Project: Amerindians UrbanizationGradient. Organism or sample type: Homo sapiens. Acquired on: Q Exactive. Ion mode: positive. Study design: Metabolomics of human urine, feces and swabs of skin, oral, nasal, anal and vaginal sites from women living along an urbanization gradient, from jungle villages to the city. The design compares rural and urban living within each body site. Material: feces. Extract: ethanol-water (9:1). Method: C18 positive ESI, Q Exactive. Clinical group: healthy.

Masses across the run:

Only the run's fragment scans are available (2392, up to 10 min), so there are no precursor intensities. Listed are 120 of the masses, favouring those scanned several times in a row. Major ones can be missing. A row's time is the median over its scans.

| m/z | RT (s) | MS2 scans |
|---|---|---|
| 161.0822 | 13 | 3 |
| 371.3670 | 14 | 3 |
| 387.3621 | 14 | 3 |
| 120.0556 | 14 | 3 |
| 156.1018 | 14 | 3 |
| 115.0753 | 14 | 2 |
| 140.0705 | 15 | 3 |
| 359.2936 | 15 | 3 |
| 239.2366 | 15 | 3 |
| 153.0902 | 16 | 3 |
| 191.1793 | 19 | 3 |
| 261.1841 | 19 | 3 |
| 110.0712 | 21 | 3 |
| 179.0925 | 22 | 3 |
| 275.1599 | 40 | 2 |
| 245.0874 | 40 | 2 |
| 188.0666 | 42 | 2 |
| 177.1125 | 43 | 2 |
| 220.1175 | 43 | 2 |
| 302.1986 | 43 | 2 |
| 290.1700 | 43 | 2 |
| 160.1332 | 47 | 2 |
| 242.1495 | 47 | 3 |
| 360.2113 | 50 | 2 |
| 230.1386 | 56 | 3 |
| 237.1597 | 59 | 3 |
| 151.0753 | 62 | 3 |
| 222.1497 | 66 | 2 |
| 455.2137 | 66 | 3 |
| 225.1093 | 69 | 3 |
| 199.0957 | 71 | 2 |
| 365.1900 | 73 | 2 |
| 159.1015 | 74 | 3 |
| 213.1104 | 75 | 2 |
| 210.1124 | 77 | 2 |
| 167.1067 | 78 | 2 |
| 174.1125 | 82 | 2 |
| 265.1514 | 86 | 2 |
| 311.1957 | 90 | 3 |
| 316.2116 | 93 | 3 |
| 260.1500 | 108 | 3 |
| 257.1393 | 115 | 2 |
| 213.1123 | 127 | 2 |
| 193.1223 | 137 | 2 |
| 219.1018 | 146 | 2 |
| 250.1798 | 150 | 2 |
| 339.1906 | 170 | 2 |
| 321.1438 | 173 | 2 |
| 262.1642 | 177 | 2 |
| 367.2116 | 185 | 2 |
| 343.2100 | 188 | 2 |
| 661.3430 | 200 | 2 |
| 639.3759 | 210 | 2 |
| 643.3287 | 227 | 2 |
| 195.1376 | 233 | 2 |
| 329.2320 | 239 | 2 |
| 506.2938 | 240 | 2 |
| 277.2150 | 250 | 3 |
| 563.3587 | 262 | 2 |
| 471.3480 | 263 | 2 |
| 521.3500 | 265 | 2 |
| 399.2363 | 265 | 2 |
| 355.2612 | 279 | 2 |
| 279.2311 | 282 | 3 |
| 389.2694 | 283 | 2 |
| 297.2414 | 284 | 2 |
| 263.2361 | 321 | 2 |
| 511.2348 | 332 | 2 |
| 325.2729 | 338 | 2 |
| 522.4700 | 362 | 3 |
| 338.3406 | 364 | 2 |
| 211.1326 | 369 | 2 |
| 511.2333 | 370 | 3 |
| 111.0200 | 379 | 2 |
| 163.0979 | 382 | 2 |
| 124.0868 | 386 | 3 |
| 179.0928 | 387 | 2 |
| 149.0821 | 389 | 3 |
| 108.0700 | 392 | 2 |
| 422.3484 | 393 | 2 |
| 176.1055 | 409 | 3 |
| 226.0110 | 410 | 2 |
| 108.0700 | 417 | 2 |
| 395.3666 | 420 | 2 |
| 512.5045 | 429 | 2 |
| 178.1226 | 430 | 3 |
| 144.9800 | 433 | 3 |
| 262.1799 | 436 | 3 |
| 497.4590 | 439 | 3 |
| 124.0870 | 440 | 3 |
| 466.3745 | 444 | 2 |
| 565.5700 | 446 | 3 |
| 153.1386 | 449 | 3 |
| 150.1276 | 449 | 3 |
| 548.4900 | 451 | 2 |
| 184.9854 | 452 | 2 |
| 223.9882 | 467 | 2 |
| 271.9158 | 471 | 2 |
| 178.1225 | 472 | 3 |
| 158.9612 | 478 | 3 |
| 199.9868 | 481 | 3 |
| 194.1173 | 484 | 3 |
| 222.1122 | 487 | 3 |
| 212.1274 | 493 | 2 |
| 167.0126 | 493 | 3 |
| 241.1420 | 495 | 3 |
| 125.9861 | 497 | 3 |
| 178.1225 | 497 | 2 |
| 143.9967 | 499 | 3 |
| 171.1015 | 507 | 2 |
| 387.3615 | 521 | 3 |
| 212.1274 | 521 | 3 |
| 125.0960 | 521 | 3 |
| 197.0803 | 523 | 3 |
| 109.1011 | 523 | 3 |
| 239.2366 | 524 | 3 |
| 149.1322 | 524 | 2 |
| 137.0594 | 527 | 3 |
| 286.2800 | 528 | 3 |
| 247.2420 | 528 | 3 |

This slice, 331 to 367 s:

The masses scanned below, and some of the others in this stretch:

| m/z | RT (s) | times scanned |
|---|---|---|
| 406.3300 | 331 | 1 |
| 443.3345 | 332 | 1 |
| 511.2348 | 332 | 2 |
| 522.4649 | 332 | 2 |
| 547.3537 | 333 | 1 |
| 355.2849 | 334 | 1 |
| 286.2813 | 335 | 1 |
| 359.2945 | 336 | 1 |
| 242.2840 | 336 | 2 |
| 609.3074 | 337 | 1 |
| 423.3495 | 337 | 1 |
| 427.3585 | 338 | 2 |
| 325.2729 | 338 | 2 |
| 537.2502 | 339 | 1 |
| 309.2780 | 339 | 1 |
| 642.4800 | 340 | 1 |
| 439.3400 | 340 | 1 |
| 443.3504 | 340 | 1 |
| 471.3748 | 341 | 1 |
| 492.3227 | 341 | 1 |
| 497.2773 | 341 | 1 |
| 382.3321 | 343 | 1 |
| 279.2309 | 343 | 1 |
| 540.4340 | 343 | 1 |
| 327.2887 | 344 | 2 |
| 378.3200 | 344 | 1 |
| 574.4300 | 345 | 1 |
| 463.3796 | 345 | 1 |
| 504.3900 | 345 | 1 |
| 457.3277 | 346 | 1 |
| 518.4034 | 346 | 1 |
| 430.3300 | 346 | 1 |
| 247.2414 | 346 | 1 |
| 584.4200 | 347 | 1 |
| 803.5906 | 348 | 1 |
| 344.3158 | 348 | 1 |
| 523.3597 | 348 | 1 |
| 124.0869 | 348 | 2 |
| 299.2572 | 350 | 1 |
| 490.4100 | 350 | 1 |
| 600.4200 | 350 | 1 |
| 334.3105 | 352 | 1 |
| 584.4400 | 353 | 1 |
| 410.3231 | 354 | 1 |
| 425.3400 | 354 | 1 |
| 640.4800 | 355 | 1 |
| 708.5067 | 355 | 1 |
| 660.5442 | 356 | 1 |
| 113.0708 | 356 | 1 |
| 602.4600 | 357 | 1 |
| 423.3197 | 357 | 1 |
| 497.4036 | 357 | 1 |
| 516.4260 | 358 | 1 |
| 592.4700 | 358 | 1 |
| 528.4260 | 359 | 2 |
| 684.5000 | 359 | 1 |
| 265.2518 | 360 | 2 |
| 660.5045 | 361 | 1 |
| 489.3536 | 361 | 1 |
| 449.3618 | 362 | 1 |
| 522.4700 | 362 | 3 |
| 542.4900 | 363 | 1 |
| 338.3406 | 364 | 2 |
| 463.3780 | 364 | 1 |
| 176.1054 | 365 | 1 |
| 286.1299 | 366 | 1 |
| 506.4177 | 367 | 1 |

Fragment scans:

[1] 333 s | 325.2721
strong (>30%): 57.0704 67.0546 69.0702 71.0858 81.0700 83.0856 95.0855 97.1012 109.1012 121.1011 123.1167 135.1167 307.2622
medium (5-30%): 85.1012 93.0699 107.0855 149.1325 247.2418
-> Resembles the [M+H]+ spectrum of FA 16:1 (m/z 255.2319); the precursor differs by +C4H6O. 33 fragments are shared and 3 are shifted. So [M+H]+ of C20H36O3. Treat the relationship as a lead only.

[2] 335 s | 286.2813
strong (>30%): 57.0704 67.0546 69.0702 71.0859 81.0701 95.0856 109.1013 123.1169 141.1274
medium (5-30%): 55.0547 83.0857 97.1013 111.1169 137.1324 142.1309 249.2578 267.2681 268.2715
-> Low-mass fragments fit 81.0701 C6H9+, 71.0859 C5H11+, 69.0702 C5H9+, 67.0546 C5H7+, 57.0704 C4H9+.

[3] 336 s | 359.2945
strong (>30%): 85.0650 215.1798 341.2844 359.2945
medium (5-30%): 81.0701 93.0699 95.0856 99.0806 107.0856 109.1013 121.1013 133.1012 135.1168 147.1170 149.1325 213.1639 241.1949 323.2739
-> The ion is C24H39O2+. Likely class: Steroids and steroid derivatives.

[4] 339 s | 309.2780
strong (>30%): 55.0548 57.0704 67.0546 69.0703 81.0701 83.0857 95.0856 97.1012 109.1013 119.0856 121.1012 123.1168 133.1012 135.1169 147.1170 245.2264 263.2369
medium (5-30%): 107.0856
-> The ion is C20H37O2+. Likely class: Fatty Acyls.

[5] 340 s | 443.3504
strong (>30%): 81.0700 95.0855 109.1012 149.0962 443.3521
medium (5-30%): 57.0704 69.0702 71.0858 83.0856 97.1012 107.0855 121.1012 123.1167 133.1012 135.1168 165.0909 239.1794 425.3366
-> Ion formula probably C29H47O3+.
Chance of each structure: Lexacalcitol, C=C1C(=CC=C2CCCC3(C)C2CCC3C(C)OCCCC(O)(CC)CC)CC(O)CC1O as [M+H-H2O]+, p=0.07; 4beta-methylzymosterol-4alpha-carboxylate, CC(C)=CCCC(C)C1CCC2C3=C(CCC21C)C1(C)CCC(O)C(C)(C(=O)O)C1CC3 as [M+H]+, p=0.04; something else, p=0.89

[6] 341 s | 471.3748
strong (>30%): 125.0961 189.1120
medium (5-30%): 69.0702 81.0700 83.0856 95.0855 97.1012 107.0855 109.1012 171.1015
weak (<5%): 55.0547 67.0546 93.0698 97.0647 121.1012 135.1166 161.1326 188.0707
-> Low-mass fragments fit 107.0855 C8H11+, 97.1012 C7H13+, 95.0855 C7H11+, 83.0856 C6H11+, 81.0700 C6H9+.

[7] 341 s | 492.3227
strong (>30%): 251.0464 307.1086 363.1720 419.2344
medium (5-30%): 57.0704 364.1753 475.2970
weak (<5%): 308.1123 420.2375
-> Losses from the precursor: NH3 to 475.2970. Tentatively bis(2,4-ditert-butylphenyl) hydrogen phosphate, CC(C)(C)c1ccc(OP(=O)(O)Oc2ccc(C(C)(C)C)cc2C(C)(C)C)c(C(C)(C)C)c1 (C28H43O4P, [M+NH4]+). Likely class: Organic phosphoric acids and derivatives.
Chance of each structure for C28H43O4P [M+NH4]+: bis(2,4-ditert-butylphenyl) hydrogen phosphate, CC(C)(C)c1ccc(OP(=O)(O)Oc2ccc(C(C)(C)C)cc2C(C)(C)C)c(C(C)(C)C)c1, p=0.64; bis(2,6-ditert-butylphenyl) hydrogen phosphate, CC(C)(C)c1cccc(C(C)(C)C)c1OP(=O)(O)Oc1c(C(C)(C)C)cccc1C(C)(C)C, p=0.04; bis(3,5-ditert-butylphenyl) hydrogen phosphate, CC(C)(C)c1cc(OP(=O)(O)Oc2cc(C(C)(C)C)cc(C(C)(C)C)c2)cc(C(C)(C)C)c1, p=0.03; something else, p=0.29

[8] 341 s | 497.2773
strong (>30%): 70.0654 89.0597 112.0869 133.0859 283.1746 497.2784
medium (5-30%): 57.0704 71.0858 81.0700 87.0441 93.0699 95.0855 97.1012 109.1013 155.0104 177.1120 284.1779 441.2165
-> Comes out with scan 7, and the two masses fit one molecule, C28H43O4P, as [M+NH4]+ there and [M+Na]+ here. From this scan alone: Losses from the precursor: C4H8 to 441.2165. Low-mass fragments fit 95.0855 C7H11+, 89.0597 C4H9O2+, 87.0441 C4H7O2+, 81.0700 C6H9+, 70.0654 C4H8N+.

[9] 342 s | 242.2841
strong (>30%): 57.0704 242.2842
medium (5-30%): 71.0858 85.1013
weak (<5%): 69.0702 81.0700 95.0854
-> The ion is C16H36N+. Likely class: Organonitrogen compounds.

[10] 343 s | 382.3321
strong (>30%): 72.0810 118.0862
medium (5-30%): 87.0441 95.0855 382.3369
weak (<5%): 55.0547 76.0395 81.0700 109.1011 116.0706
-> Tentatively the lipid FA 18:1 amide of valine (C23H43NO3, [M+H]+).

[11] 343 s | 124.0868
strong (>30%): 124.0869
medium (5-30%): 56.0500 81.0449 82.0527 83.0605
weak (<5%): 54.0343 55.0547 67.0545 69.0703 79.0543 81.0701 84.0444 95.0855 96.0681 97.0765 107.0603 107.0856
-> The ion is C6H10N3+.

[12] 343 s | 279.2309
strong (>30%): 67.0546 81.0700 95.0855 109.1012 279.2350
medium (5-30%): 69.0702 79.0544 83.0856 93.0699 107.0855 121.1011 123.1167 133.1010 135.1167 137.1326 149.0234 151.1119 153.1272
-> The ion is C18H31O2+. Likely class: Fatty Acyls.

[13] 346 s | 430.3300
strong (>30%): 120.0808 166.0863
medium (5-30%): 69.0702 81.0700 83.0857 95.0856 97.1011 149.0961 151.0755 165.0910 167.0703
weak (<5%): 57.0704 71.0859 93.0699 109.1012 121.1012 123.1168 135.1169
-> Ion C27H44NO3+, likely [M+H]+ of C27H43NO3; structure open. Likely class: Carboxylic acids and derivatives.

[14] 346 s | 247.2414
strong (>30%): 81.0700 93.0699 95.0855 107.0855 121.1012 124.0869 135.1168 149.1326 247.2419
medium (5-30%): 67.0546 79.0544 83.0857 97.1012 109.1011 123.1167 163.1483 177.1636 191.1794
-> The ion is C18H31+.

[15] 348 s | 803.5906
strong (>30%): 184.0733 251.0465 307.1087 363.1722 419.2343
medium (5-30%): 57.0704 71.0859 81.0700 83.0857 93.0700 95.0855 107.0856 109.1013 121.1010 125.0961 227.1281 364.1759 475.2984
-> Low-mass fragments fit 109.1013 C8H13+, 107.0856 C8H11+, 95.0855 C7H11+, 81.0700 C6H9+, 57.0704 C4H9+.

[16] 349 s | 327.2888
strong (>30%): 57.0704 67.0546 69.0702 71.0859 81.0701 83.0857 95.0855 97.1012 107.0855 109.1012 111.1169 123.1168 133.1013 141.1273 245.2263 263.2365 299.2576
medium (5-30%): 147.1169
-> Ion C20H39O3+, likely [M+H]+ of C20H38O3; structure open.
Chance of each structure for C20H38O3 [M+H]+: ethyl 10-oxooctadecanoate, CCCCCCCCC(=O)CCCCCCCCC(=O)OCC, p=0.24; something else, p=0.76

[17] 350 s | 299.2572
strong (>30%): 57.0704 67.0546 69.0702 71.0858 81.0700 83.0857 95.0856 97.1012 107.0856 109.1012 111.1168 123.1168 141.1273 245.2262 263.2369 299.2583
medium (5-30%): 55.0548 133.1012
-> The ion is C18H35O3+. Likely class: Fatty Acyls.

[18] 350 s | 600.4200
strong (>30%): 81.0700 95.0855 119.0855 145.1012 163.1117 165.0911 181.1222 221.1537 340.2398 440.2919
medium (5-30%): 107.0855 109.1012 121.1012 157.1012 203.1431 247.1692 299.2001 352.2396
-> Low-mass fragments fit 145.1012 C11H13+, 119.0855 C9H11+, 107.0855 C8H11+, 95.0855 C7H11+, 81.0700 C6H9+.

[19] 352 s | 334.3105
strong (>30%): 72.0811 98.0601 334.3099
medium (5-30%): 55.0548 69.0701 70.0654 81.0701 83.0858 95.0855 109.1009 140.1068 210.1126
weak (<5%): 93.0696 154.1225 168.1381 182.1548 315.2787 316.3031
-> The ion is C22H40NO+. Likely class: Pyrrolidines.

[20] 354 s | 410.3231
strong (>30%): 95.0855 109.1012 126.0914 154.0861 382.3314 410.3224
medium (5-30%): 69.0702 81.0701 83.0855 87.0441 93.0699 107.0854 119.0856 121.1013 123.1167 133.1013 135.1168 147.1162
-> Low-mass fragments fit 133.1013 C10H13+, 109.1012 C8H13+, 95.0855 C7H11+, 81.0701 C6H9+, 69.0702 C5H9+. Ranked ion formulas (unconfirmed): C24H44NO4+, score 0.43.

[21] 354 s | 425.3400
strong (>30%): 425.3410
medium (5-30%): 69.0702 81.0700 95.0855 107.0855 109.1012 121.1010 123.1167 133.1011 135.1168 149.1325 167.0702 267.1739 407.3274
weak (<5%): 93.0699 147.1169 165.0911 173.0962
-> The ion is C29H45O2+.

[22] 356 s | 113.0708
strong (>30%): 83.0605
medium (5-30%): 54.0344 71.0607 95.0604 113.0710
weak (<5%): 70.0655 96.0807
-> The ion is C5H9N2O+.
Chance of each structure for C5H8N2O [M+H]+: 2H-pyrimidin-1-ylmethanol, OCN1C=CC=NC1, p=0.24; N#CCCN1COC1 (in silico), p=0.03; something else, p=0.73

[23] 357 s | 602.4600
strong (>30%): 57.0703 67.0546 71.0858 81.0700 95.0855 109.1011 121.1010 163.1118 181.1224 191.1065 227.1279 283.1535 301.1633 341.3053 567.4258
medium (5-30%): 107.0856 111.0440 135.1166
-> Losses from the precursor: H2O + NH3 to 567.4258. Ion formula probably C33H64NO8+.

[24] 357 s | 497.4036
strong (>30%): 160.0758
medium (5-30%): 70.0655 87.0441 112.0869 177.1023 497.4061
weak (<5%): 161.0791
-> Low-mass fragments fit 87.0441 C4H7O2+, 70.0655 C4H8N+. Ranked ion formulas (unconfirmed): C27H53N4O4+, score 0.09.

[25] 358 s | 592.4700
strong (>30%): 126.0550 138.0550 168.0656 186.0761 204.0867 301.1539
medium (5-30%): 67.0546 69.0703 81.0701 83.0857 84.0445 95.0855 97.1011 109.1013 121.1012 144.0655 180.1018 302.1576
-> Low-mass fragments fit 144.0655 C6H10NO3+, 109.1013 C8H13+, 95.0855 C7H11+, 81.0701 C6H9+, 67.0546 C5H7+. Ranked ion formulas (unconfirmed): C32H67NO6P+, score 0.33.

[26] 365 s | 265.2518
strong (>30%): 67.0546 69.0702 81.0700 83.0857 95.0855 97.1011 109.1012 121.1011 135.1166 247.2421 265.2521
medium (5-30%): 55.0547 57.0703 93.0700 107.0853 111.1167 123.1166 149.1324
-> The ion is C18H33O+. Likely class: Fatty Acyls.

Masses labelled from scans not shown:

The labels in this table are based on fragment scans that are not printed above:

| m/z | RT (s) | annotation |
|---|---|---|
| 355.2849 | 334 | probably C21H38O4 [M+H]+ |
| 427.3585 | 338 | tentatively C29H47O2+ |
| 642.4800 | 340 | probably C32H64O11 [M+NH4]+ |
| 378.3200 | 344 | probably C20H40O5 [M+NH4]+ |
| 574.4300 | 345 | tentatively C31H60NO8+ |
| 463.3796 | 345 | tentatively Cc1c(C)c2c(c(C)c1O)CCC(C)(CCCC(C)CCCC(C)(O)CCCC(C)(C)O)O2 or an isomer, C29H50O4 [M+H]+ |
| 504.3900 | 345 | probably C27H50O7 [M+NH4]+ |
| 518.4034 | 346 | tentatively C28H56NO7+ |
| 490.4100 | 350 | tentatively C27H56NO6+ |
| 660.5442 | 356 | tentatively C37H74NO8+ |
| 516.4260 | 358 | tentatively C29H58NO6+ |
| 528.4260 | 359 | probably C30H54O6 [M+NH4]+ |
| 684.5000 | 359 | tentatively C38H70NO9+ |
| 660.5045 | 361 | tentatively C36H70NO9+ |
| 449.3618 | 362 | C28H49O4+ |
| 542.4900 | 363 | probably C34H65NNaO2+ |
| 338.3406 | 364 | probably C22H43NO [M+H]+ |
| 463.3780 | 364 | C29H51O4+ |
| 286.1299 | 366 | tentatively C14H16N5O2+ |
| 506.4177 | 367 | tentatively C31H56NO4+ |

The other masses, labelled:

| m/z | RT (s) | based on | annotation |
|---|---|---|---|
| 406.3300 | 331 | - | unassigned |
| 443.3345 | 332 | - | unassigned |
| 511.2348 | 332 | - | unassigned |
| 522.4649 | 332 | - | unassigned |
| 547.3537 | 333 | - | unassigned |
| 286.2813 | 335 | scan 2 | unassigned |
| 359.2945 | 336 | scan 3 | C24H39O2+ |
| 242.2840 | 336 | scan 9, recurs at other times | C16H36N+ (perhaps background, or a peak's tail) |
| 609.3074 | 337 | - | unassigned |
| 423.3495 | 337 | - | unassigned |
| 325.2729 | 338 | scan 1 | probably C20H36O3 [M+H]+ |
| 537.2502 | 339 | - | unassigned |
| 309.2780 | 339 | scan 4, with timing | probably [M+H-H2O]+ of the molecule that gives 327.2887 (C20H38O3) |
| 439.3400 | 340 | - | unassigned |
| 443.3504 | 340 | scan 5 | tentatively C29H47O3+ |
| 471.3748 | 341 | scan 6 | unassigned |
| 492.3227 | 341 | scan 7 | tentatively bis(2,4-ditert-butylphenyl) hydrogen phosphate, C28H43O4P [M+NH4]+, usually a lab contaminant |
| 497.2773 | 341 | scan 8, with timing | probably [M+Na]+ of the molecule that gives 492.3227 (C28H43O4P), usually a lab contaminant |
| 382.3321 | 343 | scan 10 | tentatively FA 18:1 amide of valine, C23H43NO3 [M+H]+ |
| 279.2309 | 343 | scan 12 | C18H31O2+ |
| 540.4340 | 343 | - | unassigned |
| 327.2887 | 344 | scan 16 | probably C20H38O3 [M+H]+ |
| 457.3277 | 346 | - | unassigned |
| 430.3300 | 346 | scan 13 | probably C27H43NO3 [M+H]+ |
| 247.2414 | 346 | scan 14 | C18H31+ |
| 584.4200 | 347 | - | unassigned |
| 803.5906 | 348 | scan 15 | unassigned |
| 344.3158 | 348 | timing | probably [M+NH4]+ of the molecule that gives 327.2887 (C20H38O3) |
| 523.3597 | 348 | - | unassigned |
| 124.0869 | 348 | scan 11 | C6H10N3+ |
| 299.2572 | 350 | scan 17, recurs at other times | C18H35O3+ (perhaps background, or a peak's tail) |
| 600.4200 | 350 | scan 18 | unassigned |
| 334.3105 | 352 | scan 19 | C22H40NO+ |
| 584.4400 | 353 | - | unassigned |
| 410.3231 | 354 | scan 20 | unassigned |
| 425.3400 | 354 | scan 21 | C29H45O2+ |
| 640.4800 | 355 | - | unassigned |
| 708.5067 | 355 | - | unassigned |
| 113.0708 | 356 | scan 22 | C5H9N2O+ |
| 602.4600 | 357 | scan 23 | tentatively C33H64NO8+ |
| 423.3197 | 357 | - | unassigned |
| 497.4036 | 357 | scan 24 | unassigned |
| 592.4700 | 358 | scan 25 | unassigned |
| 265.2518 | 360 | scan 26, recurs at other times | C18H33O+ (perhaps background, or a peak's tail) |
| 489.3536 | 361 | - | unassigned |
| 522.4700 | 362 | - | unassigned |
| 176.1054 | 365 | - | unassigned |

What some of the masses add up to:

- At 341 s, 2 masses probably come from one molecule, tentatively bis(2,4-ditert-butylphenyl) hydrogen phosphate (C28H43O4P), usually a lab contaminant: 492.3227 [M+NH4]+ and 497.2773 [M+Na]+.
- At 344 s, 3 masses probably come from one molecule, C20H38O3: 327.2887 [M+H]+, 344.3158 [M+NH4]+ and 309.2780 [M+H-H2O]+.